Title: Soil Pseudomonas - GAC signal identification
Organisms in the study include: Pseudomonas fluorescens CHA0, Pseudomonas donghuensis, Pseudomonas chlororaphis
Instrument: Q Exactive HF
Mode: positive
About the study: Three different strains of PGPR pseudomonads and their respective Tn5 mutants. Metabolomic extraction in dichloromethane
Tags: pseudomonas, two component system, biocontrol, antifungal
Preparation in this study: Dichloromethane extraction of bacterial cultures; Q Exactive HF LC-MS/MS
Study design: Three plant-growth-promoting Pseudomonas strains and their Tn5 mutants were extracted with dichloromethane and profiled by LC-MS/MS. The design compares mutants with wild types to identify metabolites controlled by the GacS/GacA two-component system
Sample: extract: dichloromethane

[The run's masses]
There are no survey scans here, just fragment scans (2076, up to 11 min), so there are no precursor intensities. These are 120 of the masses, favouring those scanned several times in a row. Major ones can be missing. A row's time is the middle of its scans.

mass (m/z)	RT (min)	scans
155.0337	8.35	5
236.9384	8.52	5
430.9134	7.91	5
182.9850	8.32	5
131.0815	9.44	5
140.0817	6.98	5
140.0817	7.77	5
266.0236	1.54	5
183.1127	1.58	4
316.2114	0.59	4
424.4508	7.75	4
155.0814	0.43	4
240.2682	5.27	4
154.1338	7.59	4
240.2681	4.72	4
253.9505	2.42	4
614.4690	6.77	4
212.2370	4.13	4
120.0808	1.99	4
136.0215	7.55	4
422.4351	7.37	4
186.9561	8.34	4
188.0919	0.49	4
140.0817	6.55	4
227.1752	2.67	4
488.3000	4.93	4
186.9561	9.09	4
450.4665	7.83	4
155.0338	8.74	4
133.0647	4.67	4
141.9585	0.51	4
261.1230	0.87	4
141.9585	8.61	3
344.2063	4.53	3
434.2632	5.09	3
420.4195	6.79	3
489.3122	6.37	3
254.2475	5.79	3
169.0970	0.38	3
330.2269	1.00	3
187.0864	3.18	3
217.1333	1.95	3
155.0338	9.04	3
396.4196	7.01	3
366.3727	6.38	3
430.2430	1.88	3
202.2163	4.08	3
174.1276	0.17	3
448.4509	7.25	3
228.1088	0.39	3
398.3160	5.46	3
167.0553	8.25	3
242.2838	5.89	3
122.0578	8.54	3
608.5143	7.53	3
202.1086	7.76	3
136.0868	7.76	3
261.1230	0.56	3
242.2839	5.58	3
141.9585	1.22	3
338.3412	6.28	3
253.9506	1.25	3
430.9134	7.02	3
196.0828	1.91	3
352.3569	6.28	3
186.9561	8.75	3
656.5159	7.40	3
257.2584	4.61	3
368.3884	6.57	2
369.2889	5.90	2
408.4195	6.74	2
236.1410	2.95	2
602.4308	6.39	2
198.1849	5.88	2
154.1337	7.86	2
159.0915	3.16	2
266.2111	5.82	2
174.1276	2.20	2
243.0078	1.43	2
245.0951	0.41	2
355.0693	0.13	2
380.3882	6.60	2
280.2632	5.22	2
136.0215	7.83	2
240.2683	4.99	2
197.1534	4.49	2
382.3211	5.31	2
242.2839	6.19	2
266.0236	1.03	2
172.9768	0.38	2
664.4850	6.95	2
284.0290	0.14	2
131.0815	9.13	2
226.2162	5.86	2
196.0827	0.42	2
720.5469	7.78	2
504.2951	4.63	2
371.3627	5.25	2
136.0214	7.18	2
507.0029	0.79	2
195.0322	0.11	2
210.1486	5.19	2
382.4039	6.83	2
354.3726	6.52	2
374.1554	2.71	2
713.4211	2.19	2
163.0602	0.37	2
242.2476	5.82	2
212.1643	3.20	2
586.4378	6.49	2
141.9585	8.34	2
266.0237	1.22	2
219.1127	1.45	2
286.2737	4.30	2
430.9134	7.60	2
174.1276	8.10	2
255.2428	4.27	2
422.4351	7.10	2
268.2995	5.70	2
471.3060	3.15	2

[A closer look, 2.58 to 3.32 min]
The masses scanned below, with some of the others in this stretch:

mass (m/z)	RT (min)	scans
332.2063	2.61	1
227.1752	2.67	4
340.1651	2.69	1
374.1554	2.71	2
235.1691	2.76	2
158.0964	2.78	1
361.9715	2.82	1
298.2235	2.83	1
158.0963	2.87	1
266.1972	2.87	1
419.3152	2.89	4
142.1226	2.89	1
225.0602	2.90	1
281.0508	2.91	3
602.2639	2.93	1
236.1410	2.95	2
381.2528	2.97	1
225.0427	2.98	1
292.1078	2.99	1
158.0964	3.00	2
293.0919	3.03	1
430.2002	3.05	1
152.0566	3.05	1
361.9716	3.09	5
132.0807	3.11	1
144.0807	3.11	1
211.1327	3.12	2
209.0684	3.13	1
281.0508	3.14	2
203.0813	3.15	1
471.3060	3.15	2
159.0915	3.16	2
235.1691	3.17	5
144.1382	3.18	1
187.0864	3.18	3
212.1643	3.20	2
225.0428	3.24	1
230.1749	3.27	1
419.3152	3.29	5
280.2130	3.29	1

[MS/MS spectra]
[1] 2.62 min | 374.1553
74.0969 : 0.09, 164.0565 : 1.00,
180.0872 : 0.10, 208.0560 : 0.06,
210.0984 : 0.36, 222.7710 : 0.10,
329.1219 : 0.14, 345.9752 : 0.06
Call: By mass alone: 164.0565 C6H6N5O+, 74.0969 C4H12N+.

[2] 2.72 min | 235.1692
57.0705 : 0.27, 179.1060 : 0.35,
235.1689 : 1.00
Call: Likely 3,5-Ditert-butyl-4-hydroxybenzaldehyde, CC(C)(C)c1cc(C=O)cc(C(C)(C)C)c1O or a close isomer (C15H22O2, [M+H]+). Estimated probability 0.70.
Annotated peaks: m/z 57.0705 C4H9+ (loss of C11H14O2) | m/z 179.1060 C11H15O2+ (loss of C4H8) | m/z 235.1689 C15H23O2+ precursor
Possible structures for C15H22O2 [M+H]+ (probability): 3,5-Ditert-butyl-4-hydroxybenzaldehyde, CC(C)(C)c1cc(C=O)cc(C(C)(C)C)c1O (0.37) | 3,5-Di-tert-butylsalicylaldehyde, CC(C)(C)c1cc(C=O)c(O)c(C(C)(C)C)c1 (0.18) | other (0.45)

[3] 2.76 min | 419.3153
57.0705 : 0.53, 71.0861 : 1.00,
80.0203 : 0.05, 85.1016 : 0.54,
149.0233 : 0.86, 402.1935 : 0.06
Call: Ion C26H43O4+, likely [M+H]+ of C26H42O4; structure open. Estimated probability 0.98.
Annotated peaks: m/z 57.0705 C4H9+ | m/z 71.0861 C5H11+ | m/z 85.1016 C6H13+ | m/z 149.0233 C8H5O3+

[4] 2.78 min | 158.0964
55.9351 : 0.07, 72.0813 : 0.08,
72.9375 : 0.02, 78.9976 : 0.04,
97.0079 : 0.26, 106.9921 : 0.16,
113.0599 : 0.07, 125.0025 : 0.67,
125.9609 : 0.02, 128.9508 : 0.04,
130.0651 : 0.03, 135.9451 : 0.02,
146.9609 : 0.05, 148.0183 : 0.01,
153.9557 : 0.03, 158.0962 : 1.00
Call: Unassigned.

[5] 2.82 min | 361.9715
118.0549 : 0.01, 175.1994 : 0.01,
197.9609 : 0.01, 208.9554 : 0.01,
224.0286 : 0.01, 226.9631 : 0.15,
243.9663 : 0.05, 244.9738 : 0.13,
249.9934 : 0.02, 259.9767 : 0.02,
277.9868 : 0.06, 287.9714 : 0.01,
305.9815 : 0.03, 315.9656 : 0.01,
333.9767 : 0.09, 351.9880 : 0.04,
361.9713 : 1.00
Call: Reads as inorganic or metal-containing ion. Estimated probability 0.80.

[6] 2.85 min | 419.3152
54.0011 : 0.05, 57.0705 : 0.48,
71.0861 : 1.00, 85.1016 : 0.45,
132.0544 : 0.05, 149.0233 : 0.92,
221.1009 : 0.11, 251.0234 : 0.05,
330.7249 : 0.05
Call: Ion C26H43O4+, likely [M+H]+ of C26H42O4; structure open. Estimated probability 0.97.
Annotated peaks: m/z 57.0705 C4H9+ | m/z 71.0861 C5H11+ | m/z 85.1016 C6H13+ | m/z 149.0233 C8H5O3+

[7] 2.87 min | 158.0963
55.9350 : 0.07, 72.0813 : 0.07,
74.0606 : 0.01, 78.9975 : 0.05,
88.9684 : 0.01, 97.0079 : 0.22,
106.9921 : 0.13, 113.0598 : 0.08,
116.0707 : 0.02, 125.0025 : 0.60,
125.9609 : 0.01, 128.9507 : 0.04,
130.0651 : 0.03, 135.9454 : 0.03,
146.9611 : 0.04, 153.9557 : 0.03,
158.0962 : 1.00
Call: No annotation.

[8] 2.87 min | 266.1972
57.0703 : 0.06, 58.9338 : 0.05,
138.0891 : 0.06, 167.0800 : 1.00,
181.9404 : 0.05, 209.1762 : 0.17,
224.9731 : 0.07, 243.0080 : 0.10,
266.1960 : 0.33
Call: By mass alone: 57.0703 C4H9+.

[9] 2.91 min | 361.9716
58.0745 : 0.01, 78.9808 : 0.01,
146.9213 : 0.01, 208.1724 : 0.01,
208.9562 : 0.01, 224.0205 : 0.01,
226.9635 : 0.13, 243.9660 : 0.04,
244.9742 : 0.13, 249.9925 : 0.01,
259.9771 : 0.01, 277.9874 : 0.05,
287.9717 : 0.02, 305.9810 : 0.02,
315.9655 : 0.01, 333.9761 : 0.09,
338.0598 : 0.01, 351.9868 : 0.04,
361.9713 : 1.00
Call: Reads as inorganic or metal-containing ion. Estimated probability 0.80.

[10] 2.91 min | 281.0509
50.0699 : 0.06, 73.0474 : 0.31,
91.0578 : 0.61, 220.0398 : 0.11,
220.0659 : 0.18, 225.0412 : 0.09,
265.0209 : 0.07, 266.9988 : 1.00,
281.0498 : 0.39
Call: Reads as siloxane background ion. Estimated probability 0.95.

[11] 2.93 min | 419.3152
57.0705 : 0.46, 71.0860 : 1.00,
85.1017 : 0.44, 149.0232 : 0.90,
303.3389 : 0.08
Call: Ion C26H43O4+, likely [M+H]+ of C26H42O4; structure open. Estimated probability 0.98. Likely class: Benzene and substituted derivatives.
Annotated peaks: m/z 57.0705 C4H9+ | m/z 71.0860 C5H11+ | m/z 85.1017 C6H13+ | m/z 149.0232 C8H5O3+

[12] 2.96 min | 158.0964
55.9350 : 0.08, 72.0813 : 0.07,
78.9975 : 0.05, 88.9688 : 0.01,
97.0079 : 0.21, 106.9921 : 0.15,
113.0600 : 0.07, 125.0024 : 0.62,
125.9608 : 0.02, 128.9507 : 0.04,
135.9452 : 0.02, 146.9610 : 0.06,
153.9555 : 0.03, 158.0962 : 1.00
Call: Ion formula probably C11H12N+. Possibly formed in the source.

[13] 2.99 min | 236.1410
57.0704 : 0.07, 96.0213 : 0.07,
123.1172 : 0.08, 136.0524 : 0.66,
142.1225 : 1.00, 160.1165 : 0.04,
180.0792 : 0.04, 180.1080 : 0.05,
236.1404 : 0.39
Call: By mass alone: 142.1225 C8H16NO+, 123.1172 C9H15+, 57.0704 C4H9+.

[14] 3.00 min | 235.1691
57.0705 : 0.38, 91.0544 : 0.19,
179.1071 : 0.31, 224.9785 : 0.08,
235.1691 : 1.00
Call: Ion C15H23O2+, likely [M+H]+ of C15H22O2; structure open. Estimated probability 0.87.
Annotated peaks: m/z 57.0705 C4H9+ (loss of C11H14O2) | m/z 91.0544 C7H7+ (loss of C8H16O2) | m/z 179.1071 C11H15O2+ (loss of C4H8) | m/z 235.1691 C15H23O2+ precursor
Possible structures for C15H22O2 [M+H]+ (probability): 3,5-Ditert-butyl-4-hydroxybenzaldehyde, CC(C)(C)c1cc(C=O)cc(C(C)(C)C)c1O (0.41) | 3,5-Di-tert-butylsalicylaldehyde, CC(C)(C)c1cc(C=O)c(O)c(C(C)(C)C)c1 (0.04) | other (0.55)

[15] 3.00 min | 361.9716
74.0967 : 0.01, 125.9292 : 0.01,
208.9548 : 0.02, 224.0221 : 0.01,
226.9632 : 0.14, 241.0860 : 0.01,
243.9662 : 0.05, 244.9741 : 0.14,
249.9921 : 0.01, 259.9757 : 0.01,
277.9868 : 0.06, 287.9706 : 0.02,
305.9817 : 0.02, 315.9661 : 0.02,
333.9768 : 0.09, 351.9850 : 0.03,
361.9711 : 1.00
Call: Reads as inorganic or metal-containing ion. Estimated probability 0.80.

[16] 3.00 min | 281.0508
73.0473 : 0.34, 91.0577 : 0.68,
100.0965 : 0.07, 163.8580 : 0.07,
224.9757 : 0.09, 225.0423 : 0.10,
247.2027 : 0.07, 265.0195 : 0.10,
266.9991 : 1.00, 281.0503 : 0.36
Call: Reads as siloxane background ion. Estimated probability 0.95.

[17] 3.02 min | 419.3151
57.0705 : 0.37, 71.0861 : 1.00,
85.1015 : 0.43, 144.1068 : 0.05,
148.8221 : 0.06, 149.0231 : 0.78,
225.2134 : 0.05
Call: Ion C26H43O4+, likely [M+H]+ of C26H42O4; structure open. Estimated probability 0.98. Likely class: Benzene and substituted derivatives.
Annotated peaks: m/z 57.0705 C4H9+ | m/z 71.0861 C5H11+ | m/z 85.1015 C6H13+ | m/z 149.0231 C8H5O3+

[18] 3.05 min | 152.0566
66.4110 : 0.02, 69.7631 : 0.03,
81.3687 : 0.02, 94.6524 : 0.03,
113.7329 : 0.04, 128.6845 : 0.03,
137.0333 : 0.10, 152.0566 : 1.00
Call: Ion formula C5H6N5O+; adduct and structure open. This scan alone may not settle the call.

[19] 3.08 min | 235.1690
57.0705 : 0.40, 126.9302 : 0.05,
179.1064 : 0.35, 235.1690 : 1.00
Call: [M+H]+ of C15H22O2; a weak lead is 3,5-Ditert-butyl-4-hydroxybenzaldehyde, CC(C)(C)c1cc(C=O)cc(C(C)(C)C)c1O or something close to it. Estimated probability 0.52.
Annotated peaks: m/z 57.0705 C4H9+ (loss of C11H14O2) | m/z 179.1064 C11H15O2+ (loss of C4H8) | m/z 235.1690 C15H23O2+ precursor
Possible structures for C15H22O2 [M+H]+ (probability): 3,5-Ditert-butyl-4-hydroxybenzaldehyde, CC(C)(C)c1cc(C=O)cc(C(C)(C)C)c1O (0.48) | 3,5-Di-tert-butylsalicylaldehyde, CC(C)(C)c1cc(C=O)c(O)c(C(C)(C)C)c1 (0.15) | other (0.37)

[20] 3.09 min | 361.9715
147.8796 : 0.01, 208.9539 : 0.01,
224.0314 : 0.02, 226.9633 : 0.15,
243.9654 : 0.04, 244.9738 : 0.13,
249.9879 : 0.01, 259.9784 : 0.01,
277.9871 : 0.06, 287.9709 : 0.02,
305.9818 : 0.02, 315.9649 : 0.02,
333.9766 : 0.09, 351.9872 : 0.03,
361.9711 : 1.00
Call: Reads as inorganic or metal-containing ion. Estimated probability 0.80.

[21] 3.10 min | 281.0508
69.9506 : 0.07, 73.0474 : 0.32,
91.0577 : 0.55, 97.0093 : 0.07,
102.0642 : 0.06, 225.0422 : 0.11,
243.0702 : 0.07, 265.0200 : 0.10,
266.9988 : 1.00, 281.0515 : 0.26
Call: Reads as siloxane background ion. Estimated probability 0.95.

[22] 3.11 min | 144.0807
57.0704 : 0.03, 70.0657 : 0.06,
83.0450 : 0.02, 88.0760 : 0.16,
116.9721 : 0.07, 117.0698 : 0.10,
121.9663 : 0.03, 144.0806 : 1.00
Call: Ion formula C10H10N+; adduct and structure open.

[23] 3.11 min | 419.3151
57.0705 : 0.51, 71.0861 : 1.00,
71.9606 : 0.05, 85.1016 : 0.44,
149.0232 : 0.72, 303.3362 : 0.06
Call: Ion C26H43O4+, likely [M+H]+ of C26H42O4; structure open. Estimated probability 0.98. Likely class: Benzene and substituted derivatives.
Annotated peaks: m/z 57.0705 C4H9+ | m/z 71.0861 C5H11+ | m/z 85.1016 C6H13+ | m/z 149.0232 C8H5O3+

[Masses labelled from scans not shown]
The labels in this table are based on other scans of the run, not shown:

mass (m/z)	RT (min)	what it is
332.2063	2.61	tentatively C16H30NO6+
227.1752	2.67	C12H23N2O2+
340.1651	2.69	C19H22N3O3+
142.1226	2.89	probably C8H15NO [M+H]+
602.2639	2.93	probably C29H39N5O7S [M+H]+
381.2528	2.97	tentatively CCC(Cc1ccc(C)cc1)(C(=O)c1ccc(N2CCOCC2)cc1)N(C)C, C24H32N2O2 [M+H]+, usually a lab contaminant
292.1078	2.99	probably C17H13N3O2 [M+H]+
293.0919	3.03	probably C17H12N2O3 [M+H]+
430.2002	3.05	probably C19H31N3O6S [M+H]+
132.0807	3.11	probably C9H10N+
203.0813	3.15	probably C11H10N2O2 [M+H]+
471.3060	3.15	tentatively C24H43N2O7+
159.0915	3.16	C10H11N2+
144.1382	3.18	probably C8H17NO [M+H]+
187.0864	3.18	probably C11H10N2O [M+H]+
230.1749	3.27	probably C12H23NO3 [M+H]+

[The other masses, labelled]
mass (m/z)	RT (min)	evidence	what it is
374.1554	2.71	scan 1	not assigned
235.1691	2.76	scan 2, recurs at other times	likely 3,5-Ditert-butyl-4-hydroxybenzaldehyde or an isomer, C15H22O2 [M+H]+, usually a lab contaminant (perhaps background, or a peak's tail)
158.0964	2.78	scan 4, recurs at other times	not assigned (perhaps background, or a peak's tail)
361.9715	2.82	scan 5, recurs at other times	probably an inorganic or metal-containing ion (perhaps background, or a peak's tail)
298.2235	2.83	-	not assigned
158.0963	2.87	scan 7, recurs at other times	not assigned (perhaps background, or a peak's tail)
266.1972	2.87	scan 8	not assigned
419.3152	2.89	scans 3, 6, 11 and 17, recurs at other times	probably C26H42O4 [M+H]+ (perhaps background, or a peak's tail)
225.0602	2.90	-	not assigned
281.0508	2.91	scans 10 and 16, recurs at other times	probably a siloxane background ion (perhaps background, or a peak's tail)
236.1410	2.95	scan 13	not assigned
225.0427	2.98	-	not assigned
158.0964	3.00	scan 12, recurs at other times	tentatively C11H12N+ (perhaps background, or a peak's tail)
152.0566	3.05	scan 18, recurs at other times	probably C5H6N5O+ (perhaps background, or a peak's tail)
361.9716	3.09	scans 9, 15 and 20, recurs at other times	probably an inorganic or metal-containing ion (perhaps background, or a peak's tail)
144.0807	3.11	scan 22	probably C10H10N+
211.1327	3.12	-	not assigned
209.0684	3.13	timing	probably [M+Na]+ of the molecule that gives 187.0864 (C11H10N2O)
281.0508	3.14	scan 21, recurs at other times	probably a siloxane background ion (perhaps background, or a peak's tail)
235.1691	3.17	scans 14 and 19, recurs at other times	tentatively 3,5-Ditert-butyl-4-hydroxybenzaldehyde or an isomer, C15H22O2 [M+H]+, usually a lab contaminant (perhaps background, or a peak's tail)
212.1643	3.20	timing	probably [M+H-H2O]+ of the molecule that gives 230.1749 (C12H23NO3)
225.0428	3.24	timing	probably [M+K]+ of the molecule that gives 187.0864 (C11H10N2O)
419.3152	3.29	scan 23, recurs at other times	probably C26H42O4 [M+H]+ (perhaps background, or a peak's tail)
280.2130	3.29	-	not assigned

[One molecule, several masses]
- At 3.18 min, 3 masses probably come from one molecule, C11H10N2O: 187.0864 [M+H]+, 209.0684 [M+Na]+ and 225.0428 [M+K]+.
- At 3.27 min, 2 masses probably come from one molecule, C12H23NO3: 230.1749 [M+H]+ and 212.1643 [M+H-H2O]+.